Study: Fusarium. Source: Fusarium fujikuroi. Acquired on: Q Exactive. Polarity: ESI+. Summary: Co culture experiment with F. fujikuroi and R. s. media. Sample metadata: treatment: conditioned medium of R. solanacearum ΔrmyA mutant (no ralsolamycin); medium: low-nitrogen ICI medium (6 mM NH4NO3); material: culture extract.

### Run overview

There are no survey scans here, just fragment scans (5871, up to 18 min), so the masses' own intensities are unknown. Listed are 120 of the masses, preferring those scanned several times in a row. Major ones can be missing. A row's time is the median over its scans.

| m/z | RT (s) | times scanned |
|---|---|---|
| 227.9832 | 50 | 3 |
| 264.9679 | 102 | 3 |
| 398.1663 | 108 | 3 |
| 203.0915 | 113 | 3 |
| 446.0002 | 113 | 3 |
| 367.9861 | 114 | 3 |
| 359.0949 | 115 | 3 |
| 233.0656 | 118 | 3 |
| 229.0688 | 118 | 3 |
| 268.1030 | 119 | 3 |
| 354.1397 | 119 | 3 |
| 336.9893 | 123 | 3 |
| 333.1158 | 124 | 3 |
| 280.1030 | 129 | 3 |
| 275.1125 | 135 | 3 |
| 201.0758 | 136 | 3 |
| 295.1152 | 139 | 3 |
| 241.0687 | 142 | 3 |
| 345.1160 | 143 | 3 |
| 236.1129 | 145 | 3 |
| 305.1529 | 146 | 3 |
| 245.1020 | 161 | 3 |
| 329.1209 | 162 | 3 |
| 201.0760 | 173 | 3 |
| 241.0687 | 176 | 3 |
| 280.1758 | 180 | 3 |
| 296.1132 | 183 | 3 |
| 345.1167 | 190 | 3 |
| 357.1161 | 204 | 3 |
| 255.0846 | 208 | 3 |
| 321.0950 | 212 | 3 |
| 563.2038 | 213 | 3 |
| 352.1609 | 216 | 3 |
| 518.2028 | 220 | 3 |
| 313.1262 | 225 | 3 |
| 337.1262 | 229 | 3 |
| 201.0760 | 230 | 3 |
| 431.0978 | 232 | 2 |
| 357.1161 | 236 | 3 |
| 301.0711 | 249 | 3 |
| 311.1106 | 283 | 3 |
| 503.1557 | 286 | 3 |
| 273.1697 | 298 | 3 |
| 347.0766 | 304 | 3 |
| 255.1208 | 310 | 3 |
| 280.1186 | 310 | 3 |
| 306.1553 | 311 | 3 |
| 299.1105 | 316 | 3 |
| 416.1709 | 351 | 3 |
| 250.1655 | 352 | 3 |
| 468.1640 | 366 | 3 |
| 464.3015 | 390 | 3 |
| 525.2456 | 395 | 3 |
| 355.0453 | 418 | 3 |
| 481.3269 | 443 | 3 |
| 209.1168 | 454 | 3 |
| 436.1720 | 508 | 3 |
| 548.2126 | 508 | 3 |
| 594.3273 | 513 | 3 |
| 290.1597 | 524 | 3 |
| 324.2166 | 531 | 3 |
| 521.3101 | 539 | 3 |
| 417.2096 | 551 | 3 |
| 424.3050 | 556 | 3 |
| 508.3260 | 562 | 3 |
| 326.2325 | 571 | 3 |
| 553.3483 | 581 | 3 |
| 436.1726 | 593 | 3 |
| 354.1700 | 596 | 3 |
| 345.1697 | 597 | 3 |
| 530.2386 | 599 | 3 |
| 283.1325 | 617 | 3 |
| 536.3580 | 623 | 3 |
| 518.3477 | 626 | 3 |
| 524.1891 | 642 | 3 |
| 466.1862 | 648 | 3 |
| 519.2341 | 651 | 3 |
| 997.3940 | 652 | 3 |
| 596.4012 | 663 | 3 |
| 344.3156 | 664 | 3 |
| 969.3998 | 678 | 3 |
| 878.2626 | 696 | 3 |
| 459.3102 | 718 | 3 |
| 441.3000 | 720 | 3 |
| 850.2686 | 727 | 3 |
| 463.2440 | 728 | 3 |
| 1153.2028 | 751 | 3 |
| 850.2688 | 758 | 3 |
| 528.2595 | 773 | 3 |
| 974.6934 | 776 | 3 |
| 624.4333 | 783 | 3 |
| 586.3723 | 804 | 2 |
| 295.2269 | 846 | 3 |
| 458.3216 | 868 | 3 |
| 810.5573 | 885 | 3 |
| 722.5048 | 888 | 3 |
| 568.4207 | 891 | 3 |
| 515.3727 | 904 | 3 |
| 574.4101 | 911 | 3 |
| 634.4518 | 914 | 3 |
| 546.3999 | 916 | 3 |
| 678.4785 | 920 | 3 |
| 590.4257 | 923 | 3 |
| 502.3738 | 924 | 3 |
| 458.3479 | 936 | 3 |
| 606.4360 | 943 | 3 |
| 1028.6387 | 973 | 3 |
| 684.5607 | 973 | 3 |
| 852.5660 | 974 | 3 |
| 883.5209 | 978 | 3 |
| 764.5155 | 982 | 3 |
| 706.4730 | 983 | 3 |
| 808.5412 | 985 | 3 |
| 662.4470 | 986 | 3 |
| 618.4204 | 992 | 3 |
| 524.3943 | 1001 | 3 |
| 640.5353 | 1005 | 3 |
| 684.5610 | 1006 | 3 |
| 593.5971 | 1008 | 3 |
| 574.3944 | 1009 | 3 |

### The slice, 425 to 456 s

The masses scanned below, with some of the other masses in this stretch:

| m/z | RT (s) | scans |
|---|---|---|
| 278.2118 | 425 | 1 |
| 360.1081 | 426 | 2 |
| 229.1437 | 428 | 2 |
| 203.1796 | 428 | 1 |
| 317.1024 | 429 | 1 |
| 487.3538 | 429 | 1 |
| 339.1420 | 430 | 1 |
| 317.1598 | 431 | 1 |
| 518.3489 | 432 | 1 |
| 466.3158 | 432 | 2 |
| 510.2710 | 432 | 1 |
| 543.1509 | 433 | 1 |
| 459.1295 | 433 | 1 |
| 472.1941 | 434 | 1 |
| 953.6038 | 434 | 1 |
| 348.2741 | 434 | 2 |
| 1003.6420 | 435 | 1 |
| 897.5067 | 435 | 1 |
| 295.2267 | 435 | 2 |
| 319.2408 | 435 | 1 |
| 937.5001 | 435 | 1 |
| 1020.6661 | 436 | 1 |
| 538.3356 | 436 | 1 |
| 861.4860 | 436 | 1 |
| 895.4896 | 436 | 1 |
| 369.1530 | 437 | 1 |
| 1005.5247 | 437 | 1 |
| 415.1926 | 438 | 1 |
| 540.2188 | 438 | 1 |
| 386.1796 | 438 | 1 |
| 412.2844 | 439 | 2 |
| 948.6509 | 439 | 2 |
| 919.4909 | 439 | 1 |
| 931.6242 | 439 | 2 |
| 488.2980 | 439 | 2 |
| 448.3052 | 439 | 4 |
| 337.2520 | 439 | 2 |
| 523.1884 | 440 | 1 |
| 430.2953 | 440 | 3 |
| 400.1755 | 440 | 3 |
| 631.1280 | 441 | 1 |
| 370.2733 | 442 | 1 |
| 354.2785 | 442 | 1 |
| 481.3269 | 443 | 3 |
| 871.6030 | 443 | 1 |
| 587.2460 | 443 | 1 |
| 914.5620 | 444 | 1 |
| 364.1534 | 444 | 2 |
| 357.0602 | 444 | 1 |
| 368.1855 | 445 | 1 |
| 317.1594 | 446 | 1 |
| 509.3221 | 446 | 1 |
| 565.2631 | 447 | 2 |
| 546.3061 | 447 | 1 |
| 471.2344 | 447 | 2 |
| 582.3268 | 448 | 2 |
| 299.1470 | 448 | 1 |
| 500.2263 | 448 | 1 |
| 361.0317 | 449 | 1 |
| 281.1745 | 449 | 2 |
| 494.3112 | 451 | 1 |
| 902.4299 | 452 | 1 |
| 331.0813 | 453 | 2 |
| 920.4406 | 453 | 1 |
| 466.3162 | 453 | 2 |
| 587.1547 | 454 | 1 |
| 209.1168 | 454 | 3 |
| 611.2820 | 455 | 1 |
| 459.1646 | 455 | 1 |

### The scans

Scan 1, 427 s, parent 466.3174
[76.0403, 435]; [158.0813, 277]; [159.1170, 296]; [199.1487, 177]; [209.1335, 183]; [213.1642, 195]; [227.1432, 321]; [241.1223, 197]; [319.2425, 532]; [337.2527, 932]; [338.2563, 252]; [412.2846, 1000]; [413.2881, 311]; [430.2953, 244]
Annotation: Tentative: glycocholic acid (C26H43NO6, [M+H]+), CC(CCC(=O)NCC(=O)O)C1CCC2C3C(O)CC4CC(O)CCC4(C)C3CC(O)C12C, or a close isomer. Could also be glycohyocholic acid (CC(CCC(=O)NCC(=O)O)C1CCC2C3C(O)C(O)C4CC(O)CCC4(C)C3CCC12C). Class: Lipids and lipid-like molecules > Steroids and steroid derivatives.
Peaks:
76.0403: C2H6NO2+
158.0813: C7H12NO3+
159.1170: C12H15+
199.1487: C15H19+
209.1335: C16H17+
213.1642: C16H21+
227.1432: C16H19O+
319.2425: C24H31+
337.2527: C24H33O+
412.2846: C26H38NO3+ loss of 3 H2O
430.2953: C26H40NO4+ loss of 2 H2O

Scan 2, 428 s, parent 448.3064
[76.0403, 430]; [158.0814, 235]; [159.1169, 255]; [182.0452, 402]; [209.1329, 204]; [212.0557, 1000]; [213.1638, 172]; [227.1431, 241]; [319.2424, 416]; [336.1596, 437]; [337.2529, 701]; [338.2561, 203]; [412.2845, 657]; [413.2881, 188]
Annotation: Ion formula C26H42NO5+; adduct and structure open. Likely class: Steroids and steroid derivatives.
Peaks:
76.0403: C2H6NO2+
158.0814: C7H12NO3+
159.1169: C12H15+
182.0452: C8H8NO4+
209.1329: C16H17+
212.0557: C9H10NO5+
213.1638: C16H21+
227.1431: C16H19O+
319.2424: C24H31+
337.2529: C24H33O+
412.2845: C26H38NO3+ loss of 2 H2O

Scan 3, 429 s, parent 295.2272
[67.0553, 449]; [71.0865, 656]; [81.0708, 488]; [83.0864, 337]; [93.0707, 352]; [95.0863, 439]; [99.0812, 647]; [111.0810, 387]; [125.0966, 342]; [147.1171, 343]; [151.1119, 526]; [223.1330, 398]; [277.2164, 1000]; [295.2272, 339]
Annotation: Ion formula C18H31O3+; adduct and structure open.
Peaks:
67.0553: C5H7+
71.0865: C5H11+
81.0708: C6H9+
83.0864: C6H11+
93.0707: C7H9+
95.0863: C7H11+
99.0812: C6H11O+
111.0810: C7H11O+
125.0966: C8H13O+
147.1171: C11H15+
151.1119: C10H15O+
223.1330: C13H19O3+ loss of C5H12
277.2164: C18H29O2+ loss of H2O
295.2272: C18H31O3+ (precursor)

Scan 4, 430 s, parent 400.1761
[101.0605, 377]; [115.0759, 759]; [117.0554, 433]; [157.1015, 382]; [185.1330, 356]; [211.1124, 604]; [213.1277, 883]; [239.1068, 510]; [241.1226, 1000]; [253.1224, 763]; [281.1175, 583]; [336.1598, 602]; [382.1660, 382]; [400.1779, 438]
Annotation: Likely formula C22H25NO6 ([M+H]+, ion C22H26NO6+).
Peaks:
101.0605: C5H9O2+
115.0759: C6H11O2+
117.0554: C5H9O3+
157.1015: C12H13+
185.1330: C14H17+
211.1124: C15H15O+
213.1277: C15H17O+
239.1068: C16H15O2+
241.1226: C16H17O2+
253.1224: C17H17O2+
281.1175: C18H17O3+
336.1598: C21H22NO3+ loss of CH2O2 + H2O
382.1660: C22H24NO5+ loss of H2O
400.1779: C22H26NO6+ (precursor)

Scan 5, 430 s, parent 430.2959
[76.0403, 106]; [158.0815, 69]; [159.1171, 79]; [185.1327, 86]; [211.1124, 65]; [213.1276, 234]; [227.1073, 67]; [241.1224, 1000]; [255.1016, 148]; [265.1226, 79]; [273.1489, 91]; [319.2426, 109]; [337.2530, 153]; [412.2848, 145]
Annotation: Ion formula C26H40NO4+; adduct and structure open. Likely class: Steroids and steroid derivatives.
Peaks:
76.0403: C2H6NO2+
158.0815: C7H12NO3+
159.1171: C12H15+
185.1327: C14H17+
211.1124: C15H15O+
213.1276: C15H17O+
227.1073: C15H15O2+
241.1224: C16H17O2+
273.1489: C17H21O3+
319.2426: C24H31+
337.2530: C24H33O+ loss of C2H7NO3
412.2848: C26H38NO3+ loss of H2O

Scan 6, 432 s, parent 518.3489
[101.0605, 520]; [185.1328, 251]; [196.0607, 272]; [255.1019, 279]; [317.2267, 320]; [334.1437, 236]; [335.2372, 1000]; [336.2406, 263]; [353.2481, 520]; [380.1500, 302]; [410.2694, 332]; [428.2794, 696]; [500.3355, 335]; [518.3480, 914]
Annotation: Small ions: 101.0605 C5H9O2+. No formula scored well. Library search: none.

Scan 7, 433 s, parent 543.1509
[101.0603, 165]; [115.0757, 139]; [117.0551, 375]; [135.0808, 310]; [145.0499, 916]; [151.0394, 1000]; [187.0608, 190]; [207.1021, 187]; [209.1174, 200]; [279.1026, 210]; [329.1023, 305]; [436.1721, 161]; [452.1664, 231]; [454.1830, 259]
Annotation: Small ions: 135.0808 C9H11O+, 117.0551 C5H9O3+, 115.0757 C6H11O2+, 101.0603 C5H9O2+. No formula scored well. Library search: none.

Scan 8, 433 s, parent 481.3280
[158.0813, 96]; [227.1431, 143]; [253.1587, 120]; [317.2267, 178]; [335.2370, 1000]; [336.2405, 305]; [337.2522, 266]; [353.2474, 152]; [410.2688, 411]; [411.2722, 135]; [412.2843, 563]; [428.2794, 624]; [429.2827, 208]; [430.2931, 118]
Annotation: Likely formula C26H41NO6 ([M+NH4]+, ion C26H45N2O6+). Likely class: Steroids and steroid derivatives.
Ranked candidates for C26H41NO6 [M+NH4]+:
7-oxo-glycodeoxycholate, CC(CCC(=O)NCC(=O)O)C1CCC2C3C(=O)CC4CC(O)CCC4(C)C3CC(O)C12C: 31%
not listed: 69%
Peaks:
158.0813: C7H12NO3+
227.1431: C16H19O+
253.1587: C18H21O+
317.2267: C24H29+
335.2370: C24H31O+
353.2474: C24H33O2+
410.2688: C26H36NO3+
428.2794: C26H38NO4+ loss of 2 H2O + NH3

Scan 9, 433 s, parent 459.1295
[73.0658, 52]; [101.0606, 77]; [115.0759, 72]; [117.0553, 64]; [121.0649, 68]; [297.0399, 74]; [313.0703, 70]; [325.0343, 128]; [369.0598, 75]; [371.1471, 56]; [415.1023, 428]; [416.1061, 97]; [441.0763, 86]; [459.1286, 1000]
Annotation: Small ions: 117.0553 C5H9O3+, 115.0759 C6H11O2+, 101.0606 C5H9O2+, 73.0658 C4H9O+. No formula scored well. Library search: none.

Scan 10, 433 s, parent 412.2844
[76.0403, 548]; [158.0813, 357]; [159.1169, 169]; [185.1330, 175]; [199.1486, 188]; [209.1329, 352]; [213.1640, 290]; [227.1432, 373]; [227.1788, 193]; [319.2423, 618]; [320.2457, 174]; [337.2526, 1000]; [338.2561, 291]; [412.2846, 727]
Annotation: Ion formula C26H38NO3+; adduct and structure open. This ion alone may not settle the call.
Peaks:
76.0403: C2H6NO2+
158.0813: C7H12NO3+
159.1169: C12H15+
185.1330: C14H17+
199.1486: C15H19+
209.1329: C16H17+
213.1640: C16H21+
227.1432: C16H19O+
319.2423: C24H31+ loss of C2H7NO3
337.2526: C24H33O+ loss of C2H5NO2
412.2846: C26H38NO3+ (precursor)

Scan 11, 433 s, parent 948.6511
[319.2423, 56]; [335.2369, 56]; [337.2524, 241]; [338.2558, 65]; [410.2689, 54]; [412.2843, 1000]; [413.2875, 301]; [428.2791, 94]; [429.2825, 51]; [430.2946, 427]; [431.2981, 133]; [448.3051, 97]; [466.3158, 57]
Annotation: [2M+NH4]+ of C26H43NO6, probably glycocholic acid, CC(CCC(=O)NCC(=O)O)C1CCC2C3C(O)CC4CC(O)CCC4(C)C3CC(O)C12C. Likely class: Steroids and steroid derivatives. This ion alone may not settle the call.
Peaks:
319.2423: C24H31+
410.2689: C26H36NO3+
429.2825: C18H41N2O9+

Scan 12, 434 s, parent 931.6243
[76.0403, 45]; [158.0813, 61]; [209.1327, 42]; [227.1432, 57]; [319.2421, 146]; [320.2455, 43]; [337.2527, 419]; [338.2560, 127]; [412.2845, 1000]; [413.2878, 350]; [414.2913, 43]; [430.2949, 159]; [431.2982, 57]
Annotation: Appears at about the same time as scan 11, and together they fit one molecule, C26H43NO6, as [2M+NH4]+ there and [2M+H]+ here. The ion is then C52H87N2O12+.
Peaks:
76.0403: C2H6NO2+
158.0813: C7H12NO3+
209.1327: C16H17+
227.1432: C16H19O+
319.2421: C24H31+
337.2527: C24H33O+
412.2845: C26H38NO3+

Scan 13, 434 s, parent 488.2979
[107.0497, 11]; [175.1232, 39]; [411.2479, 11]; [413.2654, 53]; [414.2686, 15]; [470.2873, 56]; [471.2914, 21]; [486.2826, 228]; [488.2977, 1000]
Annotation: Ion formula C26H43NNaO6+; adduct and structure open.

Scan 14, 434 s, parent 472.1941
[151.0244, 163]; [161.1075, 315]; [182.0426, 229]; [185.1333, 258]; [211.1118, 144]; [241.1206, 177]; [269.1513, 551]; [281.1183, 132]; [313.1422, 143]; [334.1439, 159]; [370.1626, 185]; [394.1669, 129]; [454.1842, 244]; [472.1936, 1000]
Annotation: Mass differences fit H2O to 454.1842. Small ions: 161.1075 C10H13N2+. No formula scored well. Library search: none.

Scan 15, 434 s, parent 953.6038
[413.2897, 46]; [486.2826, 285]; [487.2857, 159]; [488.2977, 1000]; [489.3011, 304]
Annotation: Comes out with scan 11, and together they fit one molecule, C26H43NO6, as [2M+NH4]+ there and [2M+Na]+ here. The ion is then C52H86N2NaO12+.
Peaks:
488.2977: C35H38NO+

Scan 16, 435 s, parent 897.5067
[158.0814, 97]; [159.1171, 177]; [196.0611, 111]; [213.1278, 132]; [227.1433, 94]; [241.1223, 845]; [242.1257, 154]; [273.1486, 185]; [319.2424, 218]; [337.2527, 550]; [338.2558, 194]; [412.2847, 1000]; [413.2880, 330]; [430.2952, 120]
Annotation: Small ions: 159.1171 C12H15+. No formula scored well. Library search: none.

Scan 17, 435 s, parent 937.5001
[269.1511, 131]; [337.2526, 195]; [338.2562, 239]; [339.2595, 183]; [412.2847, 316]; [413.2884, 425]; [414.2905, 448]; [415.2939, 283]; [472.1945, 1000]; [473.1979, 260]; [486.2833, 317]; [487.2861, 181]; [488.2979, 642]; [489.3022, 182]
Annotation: No formula scored well. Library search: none.

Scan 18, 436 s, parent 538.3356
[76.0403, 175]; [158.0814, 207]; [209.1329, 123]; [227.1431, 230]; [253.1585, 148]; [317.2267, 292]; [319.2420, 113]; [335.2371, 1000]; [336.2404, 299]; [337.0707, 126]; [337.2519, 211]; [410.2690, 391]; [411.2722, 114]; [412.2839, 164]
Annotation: Likely formula C29H47NO8 ([M+H]+, ion C29H48NO8+).

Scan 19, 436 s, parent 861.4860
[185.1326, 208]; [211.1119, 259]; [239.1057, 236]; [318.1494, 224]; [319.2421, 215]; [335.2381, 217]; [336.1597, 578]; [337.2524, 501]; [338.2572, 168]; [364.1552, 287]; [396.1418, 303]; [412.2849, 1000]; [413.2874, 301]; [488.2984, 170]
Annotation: No formula scored well. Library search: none.

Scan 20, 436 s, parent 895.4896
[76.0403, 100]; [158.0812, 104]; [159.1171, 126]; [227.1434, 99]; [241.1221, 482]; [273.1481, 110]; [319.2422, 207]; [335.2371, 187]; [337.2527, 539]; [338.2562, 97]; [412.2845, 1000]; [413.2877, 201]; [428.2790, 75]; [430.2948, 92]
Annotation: Small ions: 159.1171 C12H15+, 76.0403 C2H6NO2+. No formula scored well. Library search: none.

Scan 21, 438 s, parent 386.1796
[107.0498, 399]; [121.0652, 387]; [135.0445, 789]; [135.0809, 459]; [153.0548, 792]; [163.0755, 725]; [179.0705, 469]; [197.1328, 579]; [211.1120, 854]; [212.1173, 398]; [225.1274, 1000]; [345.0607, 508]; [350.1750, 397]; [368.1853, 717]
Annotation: Best ion formula, uncertain: C16H29NNaO8+. This ion alone may not settle the call.
Peaks:
107.0498: C7H7O+
121.0652: C8H9O+
135.0445: C8H7O2+
135.0809: C9H11O+
153.0548: C8H9O3+
163.0755: C10H11O2+
179.0705: C10H11O3+
197.1328: C15H17+
211.1120: C15H15O+

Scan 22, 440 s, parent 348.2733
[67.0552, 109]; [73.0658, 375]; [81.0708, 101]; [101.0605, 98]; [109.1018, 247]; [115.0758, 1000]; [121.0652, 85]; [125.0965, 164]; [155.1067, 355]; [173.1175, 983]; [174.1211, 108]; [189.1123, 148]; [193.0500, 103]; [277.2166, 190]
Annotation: Best ion formula, uncertain: C18H38NO5+.
Peaks:
67.0552: C5H7+
73.0658: C4H9O+
81.0708: C6H9+
101.0605: C5H9O2+
109.1018: C8H13+
115.0758: C6H11O2+
121.0652: C8H9O+
125.0965: C8H13O+
155.1067: C9H15O2+
173.1175: C9H17O3+
189.1123: C9H17O4+
277.2166: C18H29O2+

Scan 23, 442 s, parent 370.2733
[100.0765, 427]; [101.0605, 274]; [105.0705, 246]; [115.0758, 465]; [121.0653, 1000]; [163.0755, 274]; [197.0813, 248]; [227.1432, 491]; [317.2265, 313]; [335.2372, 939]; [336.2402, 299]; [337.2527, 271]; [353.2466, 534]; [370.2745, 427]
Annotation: Likely formula C24H39NO4 ([M+H-2H2O]+, ion C24H36NO2+).
Peaks:
100.0765: C5H10NO+
101.0605: C5H9O2+
105.0705: C8H9+
115.0758: C6H11O2+
121.0653: C8H9O+
163.0755: C10H11O2+
227.1432: C16H19O+
317.2265: C24H29+ loss of 2 H2O + NH3
335.2372: C24H31O+ loss of H2O + NH3
370.2745: C24H36NO2+ (precursor)

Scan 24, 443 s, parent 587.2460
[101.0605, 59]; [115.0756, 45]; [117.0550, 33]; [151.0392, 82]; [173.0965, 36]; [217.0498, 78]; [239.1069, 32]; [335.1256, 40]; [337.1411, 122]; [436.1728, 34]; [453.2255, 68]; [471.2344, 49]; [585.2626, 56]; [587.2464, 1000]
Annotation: Best ion formula, uncertain: C29H40NaO11+.
Peaks:
101.0605: C5H9O2+
115.0756: C6H11O2+
117.0550: C5H9O3+
151.0392: C8H7O3+
173.0965: C12H13O+
217.0498: C12H9O4+
239.1069: C16H15O2+
335.1256: C19H20NaO4+
337.1411: C19H22NaO4+
453.2255: C25H34NaO6+
587.2464: C29H40NaO11+ (precursor)

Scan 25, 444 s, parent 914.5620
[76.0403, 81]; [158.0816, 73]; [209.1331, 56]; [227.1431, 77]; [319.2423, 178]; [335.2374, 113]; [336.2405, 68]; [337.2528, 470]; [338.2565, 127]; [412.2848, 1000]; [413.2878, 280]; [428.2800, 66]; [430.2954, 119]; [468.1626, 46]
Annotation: Small ions: 158.0816 C7H12NO3+, 76.0403 C2H6NO2+. No formula scored well. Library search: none.

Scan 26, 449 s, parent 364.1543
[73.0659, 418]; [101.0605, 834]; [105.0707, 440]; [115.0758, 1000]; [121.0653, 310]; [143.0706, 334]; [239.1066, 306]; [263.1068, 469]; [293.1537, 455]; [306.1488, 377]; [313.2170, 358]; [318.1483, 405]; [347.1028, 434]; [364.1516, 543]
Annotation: Ion formula C22H22NO4+; adduct and structure open.
Peaks:
73.0659: C4H9O+
101.0605: C5H9O2+
105.0707: C8H9+
115.0758: C6H11O2+
121.0653: C8H9O+
143.0706: C7H11O3+
239.1066: C16H15O2+
263.1068: C18H15O2+
293.1537: C20H21O2+ loss of C2HNO2
306.1488: C20H20NO2+ loss of C2H2O2
364.1516: C22H22NO4+ (precursor)

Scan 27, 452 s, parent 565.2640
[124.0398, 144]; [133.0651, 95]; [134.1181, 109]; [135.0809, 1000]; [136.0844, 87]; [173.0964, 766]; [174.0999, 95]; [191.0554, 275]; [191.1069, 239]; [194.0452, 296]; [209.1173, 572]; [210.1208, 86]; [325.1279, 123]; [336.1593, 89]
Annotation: Likely formula C29H40O11 ([M+H]+, ion C29H41O11+). Likely class: Benzene and substituted derivatives.
Peaks:
133.0651: C9H9O+
135.0809: C9H11O+
173.0964: C12H13O+
191.0554: C7H11O6+
191.1069: C12H15O2+
209.1173: C12H17O3+
325.1279: C16H21O7+

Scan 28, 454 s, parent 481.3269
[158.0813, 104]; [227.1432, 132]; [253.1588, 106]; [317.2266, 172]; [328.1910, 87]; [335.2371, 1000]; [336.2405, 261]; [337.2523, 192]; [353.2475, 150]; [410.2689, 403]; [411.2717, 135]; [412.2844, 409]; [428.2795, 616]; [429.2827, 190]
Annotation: Likely formula C26H41NO6 ([M+NH4]+, ion C26H45N2O6+). Likely class: Steroids and steroid derivatives.
Ranked candidates for C26H41NO6 [M+NH4]+:
7-oxo-glycodeoxycholate, CC(CCC(=O)NCC(=O)O)C1CCC2C3C(=O)CC4CC(O)CCC4(C)C3CC(O)C12C: 31%
not listed: 69%
Peaks:
158.0813: C7H12NO3+
227.1432: C16H19O+
253.1588: C18H21O+
317.2266: C24H29+
335.2371: C24H31O+
337.2523: C24H33O+
353.2475: C24H33O2+
410.2689: C26H36NO3+
428.2795: C26H38NO4+ loss of 2 H2O + NH3

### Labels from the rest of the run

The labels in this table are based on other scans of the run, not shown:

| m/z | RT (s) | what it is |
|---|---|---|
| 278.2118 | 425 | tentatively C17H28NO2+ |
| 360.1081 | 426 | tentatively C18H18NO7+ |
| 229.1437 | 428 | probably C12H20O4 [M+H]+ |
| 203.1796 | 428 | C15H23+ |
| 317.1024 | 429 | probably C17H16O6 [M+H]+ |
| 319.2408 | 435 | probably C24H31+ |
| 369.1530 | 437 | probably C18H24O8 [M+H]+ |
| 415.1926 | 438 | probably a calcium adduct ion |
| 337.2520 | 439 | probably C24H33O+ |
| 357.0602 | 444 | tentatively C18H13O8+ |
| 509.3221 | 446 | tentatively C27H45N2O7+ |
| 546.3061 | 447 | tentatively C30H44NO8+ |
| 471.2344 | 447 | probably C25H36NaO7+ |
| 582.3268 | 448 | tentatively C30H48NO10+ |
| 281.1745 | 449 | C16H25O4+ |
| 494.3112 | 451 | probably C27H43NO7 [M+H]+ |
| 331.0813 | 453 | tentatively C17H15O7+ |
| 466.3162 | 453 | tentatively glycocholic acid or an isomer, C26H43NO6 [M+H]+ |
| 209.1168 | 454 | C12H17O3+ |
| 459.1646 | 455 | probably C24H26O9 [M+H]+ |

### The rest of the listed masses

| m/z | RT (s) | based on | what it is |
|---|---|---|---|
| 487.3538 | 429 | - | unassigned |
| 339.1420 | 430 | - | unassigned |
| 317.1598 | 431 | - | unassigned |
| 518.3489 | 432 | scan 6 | unassigned |
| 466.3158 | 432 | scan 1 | tentatively glycocholic acid or an isomer, C26H43NO6 [M+H]+ |
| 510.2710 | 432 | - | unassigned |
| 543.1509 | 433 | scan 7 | unassigned |
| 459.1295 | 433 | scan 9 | unassigned |
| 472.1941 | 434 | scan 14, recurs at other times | unassigned (perhaps background, or a peak's tail) |
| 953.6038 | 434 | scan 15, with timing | probably [2M+Na]+ of the molecule that gives 948.6509 (likely glycocholic acid) |
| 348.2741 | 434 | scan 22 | tentatively C18H38NO5+ |
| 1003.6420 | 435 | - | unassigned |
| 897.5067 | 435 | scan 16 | unassigned |
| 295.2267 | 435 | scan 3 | C18H31O3+ |
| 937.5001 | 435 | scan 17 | unassigned |
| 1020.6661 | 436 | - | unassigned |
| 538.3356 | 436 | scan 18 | probably C29H47NO8 [M+H]+ |
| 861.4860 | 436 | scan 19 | unassigned |
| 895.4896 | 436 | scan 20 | unassigned |
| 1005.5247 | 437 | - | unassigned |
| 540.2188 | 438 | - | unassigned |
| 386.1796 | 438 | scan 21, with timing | tentatively C16H29NNaO8+, though it may just be [M+NH4]+ of the molecule that gives 369.1530 (C18H24O8) |
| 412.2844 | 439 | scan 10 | probably C26H38NO3+ |
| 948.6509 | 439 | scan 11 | likely glycocholic acid, C26H43NO6 [2M+NH4]+ |
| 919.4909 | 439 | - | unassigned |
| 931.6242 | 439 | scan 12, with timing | probably [2M+H]+ of the molecule that gives 948.6509 (likely glycocholic acid) |
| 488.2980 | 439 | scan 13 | probably C26H43NNaO6+ |
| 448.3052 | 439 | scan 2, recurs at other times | C26H42NO5+ (perhaps background, or a peak's tail) |
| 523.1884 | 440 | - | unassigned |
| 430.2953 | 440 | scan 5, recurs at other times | C26H40NO4+ (perhaps background, or a peak's tail) |
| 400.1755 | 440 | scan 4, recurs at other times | probably C22H25NO6 [M+H]+ (perhaps background, or a peak's tail) |
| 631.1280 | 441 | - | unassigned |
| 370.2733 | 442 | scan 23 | probably C24H39NO4 [M+H-2H2O]+ |
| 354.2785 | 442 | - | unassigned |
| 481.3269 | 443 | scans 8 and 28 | probably C26H41NO6 [M+NH4]+ |
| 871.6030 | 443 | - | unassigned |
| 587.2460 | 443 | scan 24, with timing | probably [M+Na]+ of the molecule that gives 565.2631 (C29H40O11) |
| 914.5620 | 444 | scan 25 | unassigned |
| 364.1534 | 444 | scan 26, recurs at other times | C22H22NO4+ (perhaps background, or a peak's tail) |
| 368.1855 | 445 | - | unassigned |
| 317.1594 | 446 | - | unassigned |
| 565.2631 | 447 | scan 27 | probably C29H40O11 [M+H]+ |
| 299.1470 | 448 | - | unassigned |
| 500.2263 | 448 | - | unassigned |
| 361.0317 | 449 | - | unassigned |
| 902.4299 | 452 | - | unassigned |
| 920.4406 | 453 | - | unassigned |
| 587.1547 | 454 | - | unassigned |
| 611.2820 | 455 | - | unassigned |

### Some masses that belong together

- At 439 s, 3 masses probably come from one molecule, likely glycocholic acid (C26H43NO6): 948.6509 [2M+NH4]+, 931.6242 [2M+H]+ and 953.6038 [2M+Na]+.
- At 447 s, 2 masses probably come from one molecule, C29H40O11: 565.2631 [M+H]+ and 587.2460 [M+Na]+.